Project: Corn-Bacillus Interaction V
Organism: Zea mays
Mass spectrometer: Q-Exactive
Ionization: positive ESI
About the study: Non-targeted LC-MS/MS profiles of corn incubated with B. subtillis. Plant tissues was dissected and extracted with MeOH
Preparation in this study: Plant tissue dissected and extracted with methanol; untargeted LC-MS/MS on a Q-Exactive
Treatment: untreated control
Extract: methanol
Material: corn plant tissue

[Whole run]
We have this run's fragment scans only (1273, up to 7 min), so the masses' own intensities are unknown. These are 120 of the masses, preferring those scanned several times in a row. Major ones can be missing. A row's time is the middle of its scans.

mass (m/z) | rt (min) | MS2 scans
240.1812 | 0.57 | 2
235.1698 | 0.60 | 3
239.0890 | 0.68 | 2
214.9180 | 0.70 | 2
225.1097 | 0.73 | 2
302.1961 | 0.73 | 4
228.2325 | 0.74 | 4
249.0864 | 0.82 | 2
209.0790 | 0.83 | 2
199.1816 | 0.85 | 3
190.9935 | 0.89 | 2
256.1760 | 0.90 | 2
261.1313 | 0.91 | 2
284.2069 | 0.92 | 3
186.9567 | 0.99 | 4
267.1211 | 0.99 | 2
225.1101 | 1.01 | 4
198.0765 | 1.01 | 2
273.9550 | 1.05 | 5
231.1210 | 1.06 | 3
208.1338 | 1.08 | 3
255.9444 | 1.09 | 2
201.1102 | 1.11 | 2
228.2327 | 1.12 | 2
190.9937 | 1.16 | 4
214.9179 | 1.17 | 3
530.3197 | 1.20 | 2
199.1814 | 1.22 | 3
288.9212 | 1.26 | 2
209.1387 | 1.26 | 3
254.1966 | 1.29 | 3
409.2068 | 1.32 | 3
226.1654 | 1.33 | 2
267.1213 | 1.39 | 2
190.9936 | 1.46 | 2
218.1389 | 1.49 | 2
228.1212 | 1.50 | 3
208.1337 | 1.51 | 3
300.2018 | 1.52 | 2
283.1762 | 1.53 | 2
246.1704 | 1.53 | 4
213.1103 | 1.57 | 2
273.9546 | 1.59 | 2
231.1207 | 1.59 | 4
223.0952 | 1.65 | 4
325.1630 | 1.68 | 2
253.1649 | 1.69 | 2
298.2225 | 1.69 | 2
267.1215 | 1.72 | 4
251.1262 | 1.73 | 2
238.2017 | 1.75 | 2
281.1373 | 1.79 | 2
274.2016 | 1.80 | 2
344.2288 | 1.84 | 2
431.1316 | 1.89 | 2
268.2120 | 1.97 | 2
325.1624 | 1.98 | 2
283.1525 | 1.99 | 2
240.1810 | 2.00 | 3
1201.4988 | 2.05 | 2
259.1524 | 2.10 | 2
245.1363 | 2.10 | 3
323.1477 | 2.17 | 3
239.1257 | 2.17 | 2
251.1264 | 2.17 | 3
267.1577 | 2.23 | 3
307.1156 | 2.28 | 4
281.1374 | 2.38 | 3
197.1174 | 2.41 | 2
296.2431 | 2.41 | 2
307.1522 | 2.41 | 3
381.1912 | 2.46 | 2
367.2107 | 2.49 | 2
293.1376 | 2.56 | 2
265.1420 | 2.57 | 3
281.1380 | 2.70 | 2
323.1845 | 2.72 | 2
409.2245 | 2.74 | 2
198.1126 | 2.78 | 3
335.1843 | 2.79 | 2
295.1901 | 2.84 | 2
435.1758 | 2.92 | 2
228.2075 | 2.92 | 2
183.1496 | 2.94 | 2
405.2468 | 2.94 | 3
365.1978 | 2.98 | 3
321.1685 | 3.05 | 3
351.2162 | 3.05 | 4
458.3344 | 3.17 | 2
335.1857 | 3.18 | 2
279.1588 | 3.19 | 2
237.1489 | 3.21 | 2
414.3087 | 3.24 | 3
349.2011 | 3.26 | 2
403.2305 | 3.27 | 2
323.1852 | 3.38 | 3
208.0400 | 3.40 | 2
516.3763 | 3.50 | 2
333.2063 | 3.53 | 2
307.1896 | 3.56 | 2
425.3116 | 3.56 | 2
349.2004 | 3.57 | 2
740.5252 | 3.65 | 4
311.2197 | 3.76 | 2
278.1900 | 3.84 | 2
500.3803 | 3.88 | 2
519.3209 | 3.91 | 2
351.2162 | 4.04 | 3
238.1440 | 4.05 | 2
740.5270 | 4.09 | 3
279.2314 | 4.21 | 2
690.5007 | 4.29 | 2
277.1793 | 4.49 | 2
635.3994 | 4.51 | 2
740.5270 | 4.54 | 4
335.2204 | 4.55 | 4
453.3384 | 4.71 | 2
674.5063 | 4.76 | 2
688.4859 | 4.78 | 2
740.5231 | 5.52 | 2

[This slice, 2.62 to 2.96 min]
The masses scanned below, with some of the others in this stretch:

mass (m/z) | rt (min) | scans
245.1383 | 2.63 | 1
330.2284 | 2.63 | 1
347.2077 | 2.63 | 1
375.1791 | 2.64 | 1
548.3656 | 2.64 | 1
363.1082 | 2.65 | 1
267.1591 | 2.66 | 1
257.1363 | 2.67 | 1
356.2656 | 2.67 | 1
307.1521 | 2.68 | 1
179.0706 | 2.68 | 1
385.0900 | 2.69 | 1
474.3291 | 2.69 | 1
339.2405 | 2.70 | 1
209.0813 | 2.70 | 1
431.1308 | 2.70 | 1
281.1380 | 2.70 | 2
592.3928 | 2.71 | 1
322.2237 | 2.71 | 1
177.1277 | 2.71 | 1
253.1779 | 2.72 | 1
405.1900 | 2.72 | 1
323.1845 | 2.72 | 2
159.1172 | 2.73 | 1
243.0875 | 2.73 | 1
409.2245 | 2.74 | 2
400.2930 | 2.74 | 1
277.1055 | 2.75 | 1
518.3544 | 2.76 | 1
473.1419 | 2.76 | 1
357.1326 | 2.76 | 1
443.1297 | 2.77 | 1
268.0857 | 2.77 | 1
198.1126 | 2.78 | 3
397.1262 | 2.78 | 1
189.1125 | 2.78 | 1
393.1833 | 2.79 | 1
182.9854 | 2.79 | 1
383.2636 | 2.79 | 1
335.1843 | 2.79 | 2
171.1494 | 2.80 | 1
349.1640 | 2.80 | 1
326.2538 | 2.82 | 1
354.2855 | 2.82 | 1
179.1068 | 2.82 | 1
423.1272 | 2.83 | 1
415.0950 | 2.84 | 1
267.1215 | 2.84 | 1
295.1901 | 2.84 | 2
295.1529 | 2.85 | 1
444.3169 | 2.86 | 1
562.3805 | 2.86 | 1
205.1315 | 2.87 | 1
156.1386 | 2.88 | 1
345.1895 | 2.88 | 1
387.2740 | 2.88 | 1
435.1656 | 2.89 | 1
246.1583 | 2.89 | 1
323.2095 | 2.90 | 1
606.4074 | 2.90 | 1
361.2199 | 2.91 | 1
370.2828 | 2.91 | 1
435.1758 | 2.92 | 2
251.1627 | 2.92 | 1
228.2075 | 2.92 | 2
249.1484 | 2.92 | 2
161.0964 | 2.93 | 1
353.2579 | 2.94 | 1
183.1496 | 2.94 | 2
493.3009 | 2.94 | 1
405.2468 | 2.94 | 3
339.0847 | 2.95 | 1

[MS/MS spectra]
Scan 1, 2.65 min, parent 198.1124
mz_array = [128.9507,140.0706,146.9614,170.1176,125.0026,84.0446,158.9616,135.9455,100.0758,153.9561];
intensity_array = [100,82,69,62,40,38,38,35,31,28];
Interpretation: Tentative composition C10H16NO3+. This spectrum alone may not be enough to confirm it. Some main peaks are unassigned, so the spectrum may be mixed.

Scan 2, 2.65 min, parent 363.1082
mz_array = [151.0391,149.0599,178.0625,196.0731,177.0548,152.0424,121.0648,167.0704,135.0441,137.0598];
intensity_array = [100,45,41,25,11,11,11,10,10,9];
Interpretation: C18H19O8+; most likely C18H18O8 as [M+H]+. No structure assigned. Confidence 0.88.
Possible structures for C18H18O8 [M+H]+ (probability): 0.18 COc1cc(C(=O)C(CO)Oc2ccc(C(=O)O)cc2OC)ccc1O (in silico); 0.82 none of these
Assigned peaks: 177.0548 C10H9O3+; 167.0704 C9H11O3+; 151.0391 C8H7O3+; 149.0599 C9H9O2+; 137.0598 C8H9O2+; 135.0441 C8H7O2+; 121.0648 C8H9O+

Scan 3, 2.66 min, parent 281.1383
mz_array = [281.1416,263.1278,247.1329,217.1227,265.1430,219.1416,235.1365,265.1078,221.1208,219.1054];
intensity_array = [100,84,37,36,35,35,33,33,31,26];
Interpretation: Mass differences fit H2O to 263.1278, CH2O2 + H2O to 217.1227. Ranked ion formulas (unconfirmed): C15H21O5+ 0.83. Top candidate: [M+H]+ of C15H20O5. If C15H21O5+: assigned ions: 265.1078 C14H17O5+, 263.1278 C15H19O4+, 217.1227 C14H17O2+.

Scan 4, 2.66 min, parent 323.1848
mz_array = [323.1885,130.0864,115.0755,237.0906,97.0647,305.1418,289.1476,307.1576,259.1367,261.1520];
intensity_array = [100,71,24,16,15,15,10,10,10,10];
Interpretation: Tentative composition C18H27O5+. This spectrum alone may not be enough to confirm it.

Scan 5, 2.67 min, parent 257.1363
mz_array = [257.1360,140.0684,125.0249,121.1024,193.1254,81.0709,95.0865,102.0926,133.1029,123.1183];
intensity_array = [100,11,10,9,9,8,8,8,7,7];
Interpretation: Tentative composition C13H21O5+. Another ion of the same compound would help confirm this.

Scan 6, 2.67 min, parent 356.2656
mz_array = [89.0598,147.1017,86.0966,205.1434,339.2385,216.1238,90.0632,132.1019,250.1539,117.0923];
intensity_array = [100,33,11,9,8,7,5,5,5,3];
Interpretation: Formula only (level 4): C17H33N5O3, [M+H]+.
Assigned peaks: 339.2385 C17H31N4O3+ (NH3 lost); 147.1017 C7H15O3+; 132.1019 C6H14NO2+; 86.0966 C5H12N+

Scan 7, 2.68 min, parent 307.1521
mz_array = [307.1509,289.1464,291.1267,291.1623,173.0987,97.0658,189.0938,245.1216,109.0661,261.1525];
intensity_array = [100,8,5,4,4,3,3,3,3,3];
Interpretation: Tentative composition C15H24NaO5+. This scan alone may not settle the call.

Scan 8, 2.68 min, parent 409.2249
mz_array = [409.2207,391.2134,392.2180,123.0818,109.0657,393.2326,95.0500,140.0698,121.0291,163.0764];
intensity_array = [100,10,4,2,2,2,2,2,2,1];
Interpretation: Mass differences fit H2O to 391.2134. Low-mass fragments fit 123.0818 C8H11O+, 109.0657 C7H9O+, 95.0500 C6H7O+.

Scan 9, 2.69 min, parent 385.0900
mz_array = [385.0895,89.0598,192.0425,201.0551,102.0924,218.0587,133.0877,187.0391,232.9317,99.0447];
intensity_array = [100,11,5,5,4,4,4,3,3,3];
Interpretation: Comes out with scan 2, and together they fit one molecule, C18H18O8, as [M+H]+ there and [M+Na]+ here. Going by this scan only: Low-mass fragments fit 102.0924 C5H12NO+, 89.0598 C4H9O2+. Commonly read as 89.0598 (polyethylene glycol unit), though other structures fit. Ranked ion formulas (unconfirmed): C15H17N2O10+ 0.11.

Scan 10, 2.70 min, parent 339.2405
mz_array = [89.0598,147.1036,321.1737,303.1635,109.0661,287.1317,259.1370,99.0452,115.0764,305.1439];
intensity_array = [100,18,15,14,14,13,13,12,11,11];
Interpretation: Appears at about the same time as scan 6, and together they fit one molecule, C17H33N5O3, as [M+H]+ there and [M+H-NH3]+ here. Going by this scan only: Low-mass fragments fit 115.0764 C6H11O2+, 109.0661 C7H9O+, 99.0452 C5H7O2+, 89.0598 C4H9O2+. Commonly read as 89.0598 (polyethylene glycol unit), though other structures fit.

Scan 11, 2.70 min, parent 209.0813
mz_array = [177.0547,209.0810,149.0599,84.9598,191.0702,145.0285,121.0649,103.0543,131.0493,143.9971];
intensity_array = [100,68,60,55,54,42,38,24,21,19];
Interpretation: Likely Sinapaldehyde, COc1cc(C=CC=O)cc(OC)c1O or a close isomer (C11H12O4, [M+H]+). Confidence 0.84.
Possible structures for C11H12O4 [M+H]+ (probability): 0.49 Sinapaldehyde, COc1cc(C=CC=O)cc(OC)c1O; 0.08 COc1cc(C2(C=O)CC2)cc(O)c1O; 0.43 none of these
Assigned peaks: 209.0810 C11H13O4+ precursor; 191.0702 C11H11O3+ (H2O lost); 177.0547 C10H9O3+ (CH4O lost); 149.0599 C9H9O2+ (C2H4O2 lost); 145.0285 C9H5O2+; 131.0493 C9H7O+ (C2H6O3 lost); 121.0649 C8H9O+ (C3H4O3 lost); 103.0543 C8H7+

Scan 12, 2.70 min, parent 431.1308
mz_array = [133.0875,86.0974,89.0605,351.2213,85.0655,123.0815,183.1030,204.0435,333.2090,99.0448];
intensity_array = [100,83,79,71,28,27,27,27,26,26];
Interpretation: Low-mass fragments fit 123.0815 C8H11O+, 89.0605 C4H9O2+, 86.0974 C5H12N+. Commonly read as 89.0605 (polyethylene glycol unit), 86.0974 (leucine or isoleucine immonium), though other structures fit.

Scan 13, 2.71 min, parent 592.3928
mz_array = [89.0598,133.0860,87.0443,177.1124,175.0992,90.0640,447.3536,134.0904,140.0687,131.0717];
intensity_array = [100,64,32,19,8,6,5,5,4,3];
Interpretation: C26H58NO13+; most likely C26H54O13 as [M+NH4]+. No structure assigned. Confidence 0.76.
Possible structures for C26H54O13 [M+NH4]+ (probability): 0.43 CCOCCOCCOCCOCCOCCOCCOCCOCCOCCOCCOCCOCCO; 0.05 OCCOCCOCCOCCOCCOCCCCOCCOCCOCCOCCOCCOCCO; 0.52 none of these
Assigned peaks: 177.1124 C8H17O4+; 133.0860 C6H13O3+; 89.0598 C4H9O2+; 87.0443 C4H7O2+

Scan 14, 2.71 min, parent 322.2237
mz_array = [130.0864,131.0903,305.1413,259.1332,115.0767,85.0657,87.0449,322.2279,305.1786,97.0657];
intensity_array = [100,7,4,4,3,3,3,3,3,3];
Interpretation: Ranked ion formulas (unconfirmed): C15H32NO6+ 0.44.

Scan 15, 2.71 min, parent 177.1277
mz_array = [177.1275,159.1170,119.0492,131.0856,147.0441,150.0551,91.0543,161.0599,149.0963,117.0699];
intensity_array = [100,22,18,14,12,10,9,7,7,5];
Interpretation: C12H17O+; most likely C12H16O as [M+H]+. No structure assigned. Confidence 0.82.
Assigned peaks: 177.1275 C12H17O+ precursor; 159.1170 C12H15+ (H2O lost); 149.0963 C10H13O+ (C2H4 lost); 131.0856 C10H11+ (C2H6O lost); 119.0492 C8H7O+ (C4H10 lost); 117.0699 C9H9+ (C3H8O lost); 91.0543 C7H7+ (C5H10O lost)

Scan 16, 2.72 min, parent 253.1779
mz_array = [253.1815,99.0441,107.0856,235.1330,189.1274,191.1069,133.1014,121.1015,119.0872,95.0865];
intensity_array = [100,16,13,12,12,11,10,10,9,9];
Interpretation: Low-mass fragments fit 133.1014 C10H13+, 121.1015 C9H13+, 107.0856 C8H11+.

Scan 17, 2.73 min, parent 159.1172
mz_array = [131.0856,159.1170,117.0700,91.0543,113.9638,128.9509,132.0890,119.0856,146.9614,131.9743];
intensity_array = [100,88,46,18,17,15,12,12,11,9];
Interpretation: Appears at about the same time as scan 15, and together they fit one molecule, C12H16O, as [M+H]+ there and [M+H-H2O]+ here. So this ion is probably C12H15+.
Assigned peaks: 159.1170 C12H15+ precursor; 131.0856 C10H11+ (C2H4 lost); 119.0856 C9H11+ (C3H4 lost); 117.0700 C9H9+ (C3H6 lost); 91.0543 C7H7+ (C5H8 lost)

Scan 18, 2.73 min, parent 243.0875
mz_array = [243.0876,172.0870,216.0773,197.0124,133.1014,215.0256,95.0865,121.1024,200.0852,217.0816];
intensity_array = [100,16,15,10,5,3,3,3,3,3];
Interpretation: [M+H]+ of C12H10N4O2; best candidate, uncertain: lumichrome, Cc1cc2nc3[nH]c(=O)[nH]c(=O)c3nc2cc1C. Confidence 0.58.
Possible structures for C12H10N4O2 [M+H]+ (probability): 0.58 lumichrome, Cc1cc2nc3[nH]c(=O)[nH]c(=O)c3nc2cc1C; 0.42 none of these
Assigned peaks: 243.0876 C12H11N4O2+ precursor; 216.0773 C11H10N3O2+ (HCN lost); 172.0870 C10H10N3+ (C2HNO2 lost)

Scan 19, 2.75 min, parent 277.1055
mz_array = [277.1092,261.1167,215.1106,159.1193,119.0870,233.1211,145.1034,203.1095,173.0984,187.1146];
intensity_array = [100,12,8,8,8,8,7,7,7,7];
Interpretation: Unknown.

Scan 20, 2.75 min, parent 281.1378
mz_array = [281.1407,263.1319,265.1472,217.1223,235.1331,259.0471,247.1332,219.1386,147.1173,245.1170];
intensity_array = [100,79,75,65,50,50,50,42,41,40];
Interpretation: C15H21O5+; most likely C15H20O5 as [M+H]+. No structure assigned.

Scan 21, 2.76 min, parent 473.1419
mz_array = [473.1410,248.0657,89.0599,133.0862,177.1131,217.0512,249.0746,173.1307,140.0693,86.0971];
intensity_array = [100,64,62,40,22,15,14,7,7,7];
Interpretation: Low-mass fragments fit 89.0599 C4H9O2+, 86.0971 C5H12N+. Commonly read as 89.0599 (polyethylene glycol unit), though other structures fit. Ranked ion formulas (unconfirmed): C19H25N2O12+ 0.16.

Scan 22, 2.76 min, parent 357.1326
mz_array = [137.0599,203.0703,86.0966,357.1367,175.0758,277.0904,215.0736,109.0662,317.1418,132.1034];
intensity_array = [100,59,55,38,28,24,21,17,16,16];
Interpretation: Low-mass fragments fit 86.0966 C5H12N+. Commonly read as 86.0966 (leucine or isoleucine immonium), though other structures fit.

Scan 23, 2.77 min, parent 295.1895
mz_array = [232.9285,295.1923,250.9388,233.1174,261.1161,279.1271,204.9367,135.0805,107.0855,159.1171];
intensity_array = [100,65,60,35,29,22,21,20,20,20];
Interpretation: Low-mass fragments fit 159.1171 C12H15+, 107.0855 C8H11+.

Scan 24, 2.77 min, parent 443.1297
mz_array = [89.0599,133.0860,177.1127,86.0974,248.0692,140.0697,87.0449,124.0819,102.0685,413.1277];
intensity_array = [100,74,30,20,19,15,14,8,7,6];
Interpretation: Low-mass fragments fit 89.0599 C4H9O2+, 87.0449 C4H7O2+, 86.0974 C5H12N+. Commonly read as 89.0599 (polyethylene glycol unit), 86.0974 (leucine or isoleucine immonium), though other structures fit.

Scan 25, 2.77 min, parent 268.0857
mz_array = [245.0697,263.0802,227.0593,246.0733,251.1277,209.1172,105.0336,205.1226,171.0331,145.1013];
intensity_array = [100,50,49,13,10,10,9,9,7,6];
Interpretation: Unassigned.

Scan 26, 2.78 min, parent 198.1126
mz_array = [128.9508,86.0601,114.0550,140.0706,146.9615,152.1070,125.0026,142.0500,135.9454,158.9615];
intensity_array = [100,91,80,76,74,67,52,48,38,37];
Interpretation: Tentative composition C10H16NO3+. This spectrum alone may not be enough to confirm it.

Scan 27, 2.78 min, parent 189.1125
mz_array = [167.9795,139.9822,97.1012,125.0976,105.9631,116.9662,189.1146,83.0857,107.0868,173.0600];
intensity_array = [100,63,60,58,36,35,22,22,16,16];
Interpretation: Tentative composition C9H17O4+. Some main peaks are unassigned, so the spectrum may be mixed.

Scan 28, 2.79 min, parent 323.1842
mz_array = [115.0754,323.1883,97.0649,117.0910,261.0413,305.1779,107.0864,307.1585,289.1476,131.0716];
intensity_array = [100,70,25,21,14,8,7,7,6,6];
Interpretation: Low-mass fragments fit 107.0864 C8H11+.

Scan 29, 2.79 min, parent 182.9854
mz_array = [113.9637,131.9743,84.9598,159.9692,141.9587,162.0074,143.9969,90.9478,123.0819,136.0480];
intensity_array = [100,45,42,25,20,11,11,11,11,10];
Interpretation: Reads as inorganic or metal-containing ion. Confidence 0.80.

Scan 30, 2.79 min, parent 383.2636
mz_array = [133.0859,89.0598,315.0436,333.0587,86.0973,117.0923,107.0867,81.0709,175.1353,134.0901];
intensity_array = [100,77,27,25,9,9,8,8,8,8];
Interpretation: The ion is C18H39O8+. Another ion of the same compound would help confirm this. Confidence 0.91.
Assigned peaks: 133.0859 C6H13O3+; 117.0923 C6H13O2+; 107.0867 C8H11+; 89.0598 C4H9O2+; 81.0709 C6H9+

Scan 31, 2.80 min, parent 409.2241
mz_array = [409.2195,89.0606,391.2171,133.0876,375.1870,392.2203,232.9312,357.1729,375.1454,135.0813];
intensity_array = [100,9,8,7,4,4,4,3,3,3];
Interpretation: Low-mass fragments fit 135.0813 C9H11O+, 89.0606 C4H9O2+. Commonly read as 89.0606 (polyethylene glycol unit), though other structures fit.

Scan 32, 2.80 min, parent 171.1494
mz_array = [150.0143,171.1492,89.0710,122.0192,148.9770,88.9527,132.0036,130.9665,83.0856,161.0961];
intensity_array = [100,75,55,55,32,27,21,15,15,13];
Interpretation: Tentative composition C9H19N2O+. This spectrum alone may not be enough to confirm it. Some main peaks are unassigned, so the spectrum may be mixed.

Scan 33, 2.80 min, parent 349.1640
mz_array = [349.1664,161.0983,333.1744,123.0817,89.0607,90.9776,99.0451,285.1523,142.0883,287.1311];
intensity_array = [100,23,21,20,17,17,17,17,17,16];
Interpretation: Tentative composition C19H25O6+.

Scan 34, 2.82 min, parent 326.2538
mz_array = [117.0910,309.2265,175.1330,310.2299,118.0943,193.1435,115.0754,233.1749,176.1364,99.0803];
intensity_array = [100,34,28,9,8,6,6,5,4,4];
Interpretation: [M+NH4]+ of C15H32O6; a weak lead is PPG (5), CC(O)COC(C)COC(C)COC(C)COC(C)CO or something close to it. Confidence 0.56.
Possible structures for C15H32O6 [M+NH4]+ (probability): 0.33 PPG (5), CC(O)COC(C)COC(C)COC(C)COC(C)CO; 0.22 OCCCOCCCOCCCOCCCOCCCO; 0.06 CC(O)COCC(C)OCC(C)OCC(C)OCC(C)O (in silico); 0.04 CC(O)COC(C)COCC(C)OCC(C)OCC(C)O; 0.03 CC(O)COCC(C)OC(C)COCC(C)OC(C)CO; 0.32 none of these
Assigned peaks: 309.2265 C15H33O6+ (NH3 lost); 233.1749 C12H25O4+; 193.1435 C9H21O4+; 175.1330 C9H19O3+; 117.0910 C6H13O2+; 115.0754 C6H11O2+

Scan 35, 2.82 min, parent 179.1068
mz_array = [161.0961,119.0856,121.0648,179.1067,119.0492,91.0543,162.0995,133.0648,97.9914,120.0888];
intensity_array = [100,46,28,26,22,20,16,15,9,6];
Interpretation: C11H15O2+; most likely C11H14O2 as [M+H]+. No structure assigned. Confidence 0.93.
Assigned peaks: 179.1067 C11H15O2+ precursor; 161.0961 C11H13O+ (H2O lost); 133.0648 C9H9O+ (C2H6O lost); 121.0648 C8H9O+ (C3H6O lost); 119.0856 C9H11+ (C2H4O2 lost); 119.0492 C8H7O+ (C3H8O lost); 91.0543 C7H7+ (C4H8O2 lost)

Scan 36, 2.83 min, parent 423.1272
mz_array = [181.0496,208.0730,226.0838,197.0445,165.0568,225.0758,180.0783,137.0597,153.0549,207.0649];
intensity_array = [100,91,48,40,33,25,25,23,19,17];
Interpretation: C20H23O10+; most likely C20H22O10 as [M+H]+. No structure assigned. Confidence 0.98.
Possible structures for C20H22O10 [M+H]+ (probability): 0.47 COc1cc(C(=O)C(CO)Oc2c(OC)cc(C(=O)O)cc2OC)cc(OC)c1O; 0.53 none of these
Assigned peaks: 225.0758 C11H13O5+; 207.0649 C11H11O4+; 197.0445 C9H9O5+; 181.0496 C9H9O4+; 153.0549 C8H9O3+; 137.0597 C8H9O2+

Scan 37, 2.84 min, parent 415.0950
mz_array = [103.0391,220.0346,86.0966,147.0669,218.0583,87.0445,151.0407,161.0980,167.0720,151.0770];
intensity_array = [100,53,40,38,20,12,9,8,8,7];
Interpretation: Low-mass fragments fit 103.0391 C4H7O3+, 87.0445 C4H7O2+, 86.0966 C5H12N+. Commonly read as 86.0966 (leucine or isoleucine immonium), though other structures fit.

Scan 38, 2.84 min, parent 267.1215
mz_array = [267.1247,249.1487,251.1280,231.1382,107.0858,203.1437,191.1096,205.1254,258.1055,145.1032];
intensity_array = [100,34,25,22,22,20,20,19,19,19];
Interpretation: Low-mass fragments fit 107.0858 C8H11+.

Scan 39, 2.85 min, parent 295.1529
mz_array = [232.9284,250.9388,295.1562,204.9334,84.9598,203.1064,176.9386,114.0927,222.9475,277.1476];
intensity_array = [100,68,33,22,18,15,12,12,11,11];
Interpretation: Tentative composition C14H24NaO5+. This scan alone may not settle the call. Some main peaks are unassigned, so the spectrum may be mixed.

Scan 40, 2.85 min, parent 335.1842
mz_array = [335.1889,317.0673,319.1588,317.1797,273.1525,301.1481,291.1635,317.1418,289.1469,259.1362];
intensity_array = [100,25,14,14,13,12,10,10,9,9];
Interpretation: Unassigned.

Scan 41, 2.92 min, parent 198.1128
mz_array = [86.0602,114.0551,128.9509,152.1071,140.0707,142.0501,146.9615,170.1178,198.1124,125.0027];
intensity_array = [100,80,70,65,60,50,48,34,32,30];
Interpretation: Tentative composition C10H16NO3+. This spectrum alone may not be enough to confirm it. Confidence 0.65.
Assigned peaks: 198.1124 C10H16NO3+ precursor; 170.1178 C9H16NO2+ (CO lost); 152.1071 C9H14NO+ (CH2O2 lost); 142.0501 C6H8NO3+ (C4H8 lost); 140.0707 C7H10NO2+ (C3H6O lost); 114.0551 C5H8NO2+ (C5H8O lost); 86.0602 C4H8NO+

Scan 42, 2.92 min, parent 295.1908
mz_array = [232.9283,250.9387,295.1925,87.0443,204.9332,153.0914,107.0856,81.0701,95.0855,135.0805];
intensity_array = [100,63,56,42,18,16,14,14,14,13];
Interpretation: Tentative composition C17H27O4+. Another ion of the same compound would help confirm this. Some main peaks are unassigned, so the spectrum may be mixed.

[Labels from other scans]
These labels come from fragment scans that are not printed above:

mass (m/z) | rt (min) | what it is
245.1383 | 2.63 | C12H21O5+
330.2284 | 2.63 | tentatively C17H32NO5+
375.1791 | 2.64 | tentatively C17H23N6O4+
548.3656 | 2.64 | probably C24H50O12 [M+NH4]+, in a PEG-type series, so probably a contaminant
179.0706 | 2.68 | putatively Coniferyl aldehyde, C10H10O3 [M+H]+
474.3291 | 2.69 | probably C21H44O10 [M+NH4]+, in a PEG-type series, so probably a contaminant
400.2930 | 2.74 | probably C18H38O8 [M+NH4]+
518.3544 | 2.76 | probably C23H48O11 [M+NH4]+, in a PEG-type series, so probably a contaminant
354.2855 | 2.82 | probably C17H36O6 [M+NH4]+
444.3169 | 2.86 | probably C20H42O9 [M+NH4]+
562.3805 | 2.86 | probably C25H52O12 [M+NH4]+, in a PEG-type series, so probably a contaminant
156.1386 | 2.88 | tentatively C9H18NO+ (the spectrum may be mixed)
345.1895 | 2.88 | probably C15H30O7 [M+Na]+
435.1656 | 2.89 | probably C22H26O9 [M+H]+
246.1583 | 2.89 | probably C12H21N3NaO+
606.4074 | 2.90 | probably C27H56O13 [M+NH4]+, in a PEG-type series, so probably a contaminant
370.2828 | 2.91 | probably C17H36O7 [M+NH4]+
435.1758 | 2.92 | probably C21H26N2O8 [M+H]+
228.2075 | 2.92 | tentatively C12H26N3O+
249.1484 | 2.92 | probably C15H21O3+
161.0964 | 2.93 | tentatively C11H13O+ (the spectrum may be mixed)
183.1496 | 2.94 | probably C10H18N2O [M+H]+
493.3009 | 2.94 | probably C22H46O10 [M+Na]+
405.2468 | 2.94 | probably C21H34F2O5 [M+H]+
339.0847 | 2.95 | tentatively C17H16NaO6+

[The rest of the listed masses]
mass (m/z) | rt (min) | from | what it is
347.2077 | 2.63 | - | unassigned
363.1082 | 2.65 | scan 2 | probably C18H18O8 [M+H]+
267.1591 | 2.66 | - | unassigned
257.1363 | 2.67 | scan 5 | tentatively C13H21O5+
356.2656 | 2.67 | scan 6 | probably C17H33N5O3 [M+H]+
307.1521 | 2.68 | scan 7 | tentatively C15H24NaO5+
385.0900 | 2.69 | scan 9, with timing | probably [M+Na]+ of the molecule that gives 363.1082 (C18H18O8)
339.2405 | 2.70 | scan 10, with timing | probably [M+H-NH3]+ of the molecule that gives 356.2656 (C17H33N5O3)
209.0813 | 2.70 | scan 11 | likely Sinapaldehyde or an isomer, C11H12O4 [M+H]+
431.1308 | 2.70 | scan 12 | unassigned
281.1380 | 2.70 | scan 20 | probably C15H20O5 [M+H]+
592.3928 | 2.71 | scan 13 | probably C26H54O13 [M+NH4]+, in a PEG-type series, so probably a contaminant
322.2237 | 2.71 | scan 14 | unassigned
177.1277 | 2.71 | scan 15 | probably C12H16O [M+H]+
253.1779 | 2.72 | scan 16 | unassigned
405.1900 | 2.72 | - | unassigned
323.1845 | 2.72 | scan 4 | tentatively C18H27O5+
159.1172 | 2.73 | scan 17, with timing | probably [M+H-H2O]+ of the molecule that gives 177.1277 (C12H16O)
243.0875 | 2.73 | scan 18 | tentatively lumichrome, C12H10N4O2 [M+H]+
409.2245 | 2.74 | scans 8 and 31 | unassigned
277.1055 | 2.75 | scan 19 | unassigned
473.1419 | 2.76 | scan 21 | unassigned
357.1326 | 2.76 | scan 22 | unassigned
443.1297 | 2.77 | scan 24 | unassigned
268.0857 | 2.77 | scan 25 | unassigned
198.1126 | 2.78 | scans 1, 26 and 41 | tentatively C10H16NO3+ (the spectrum may be mixed)
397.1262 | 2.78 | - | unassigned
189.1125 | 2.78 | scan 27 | tentatively C9H17O4+ (the spectrum may be mixed)
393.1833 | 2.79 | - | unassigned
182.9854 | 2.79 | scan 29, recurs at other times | probably an inorganic or metal-containing ion (perhaps background, or a peak's tail)
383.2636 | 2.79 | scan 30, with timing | probably [M+H]+ of the molecule that gives 400.2930 (C18H38O8)
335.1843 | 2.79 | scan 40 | unassigned
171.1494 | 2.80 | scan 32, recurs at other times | tentatively C9H19N2O+ (the spectrum may be mixed) (perhaps background, or a peak's tail)
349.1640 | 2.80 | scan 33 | tentatively C19H25O6+
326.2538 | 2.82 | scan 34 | tentatively PPG (5) or an isomer, C15H32O6 [M+NH4]+, usually a lab contaminant
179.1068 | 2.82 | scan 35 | probably C11H14O2 [M+H]+
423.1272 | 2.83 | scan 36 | probably C20H22O10 [M+H]+
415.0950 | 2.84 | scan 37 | unassigned
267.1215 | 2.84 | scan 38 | unassigned
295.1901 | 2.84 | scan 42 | tentatively C17H27O4+ (the spectrum may be mixed)
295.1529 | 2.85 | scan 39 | tentatively C14H24NaO5+ (the spectrum may be mixed)
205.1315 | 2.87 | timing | probably [M+Na]+ of the molecule that gives 183.1496 (C10H18N2O)
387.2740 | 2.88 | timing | probably [2M+Na]+ of the molecule that gives 183.1496 (C10H18N2O)
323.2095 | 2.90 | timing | probably [M+H]+ of the molecule that gives 345.1895 (C15H30O7)
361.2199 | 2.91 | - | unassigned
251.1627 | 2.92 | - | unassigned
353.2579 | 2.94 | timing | probably [M+H]+ of the molecule that gives 370.2828 (C17H36O7)

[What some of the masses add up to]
- At 2.65 min, 2 masses probably come from one molecule, C18H18O8: 363.1082 [M+H]+ and 385.0900 [M+Na]+.
- At 2.67 min, 2 masses probably come from one molecule, C17H33N5O3: 356.2656 [M+H]+ and 339.2405 [M+H-NH3]+.
- At 2.71 min, 2 masses probably come from one molecule, C12H16O: 177.1277 [M+H]+ and 159.1172 [M+H-H2O]+.
- At 2.74 min, 2 masses probably come from one molecule, C18H38O8: 400.2930 [M+NH4]+ and 383.2636 [M+H]+.
- At 2.88 min, 2 masses probably come from one molecule, C15H30O7: 345.1895 [M+Na]+ and 323.2095 [M+H]+.
- At 2.91 min, 2 masses probably come from one molecule, C17H36O7: 370.2828 [M+NH4]+ and 353.2579 [M+H]+.
- At 2.94 min, 3 masses probably come from one molecule, C10H18N2O: 183.1496 [M+H]+, 205.1315 [M+Na]+ and 387.2740 [2M+Na]+.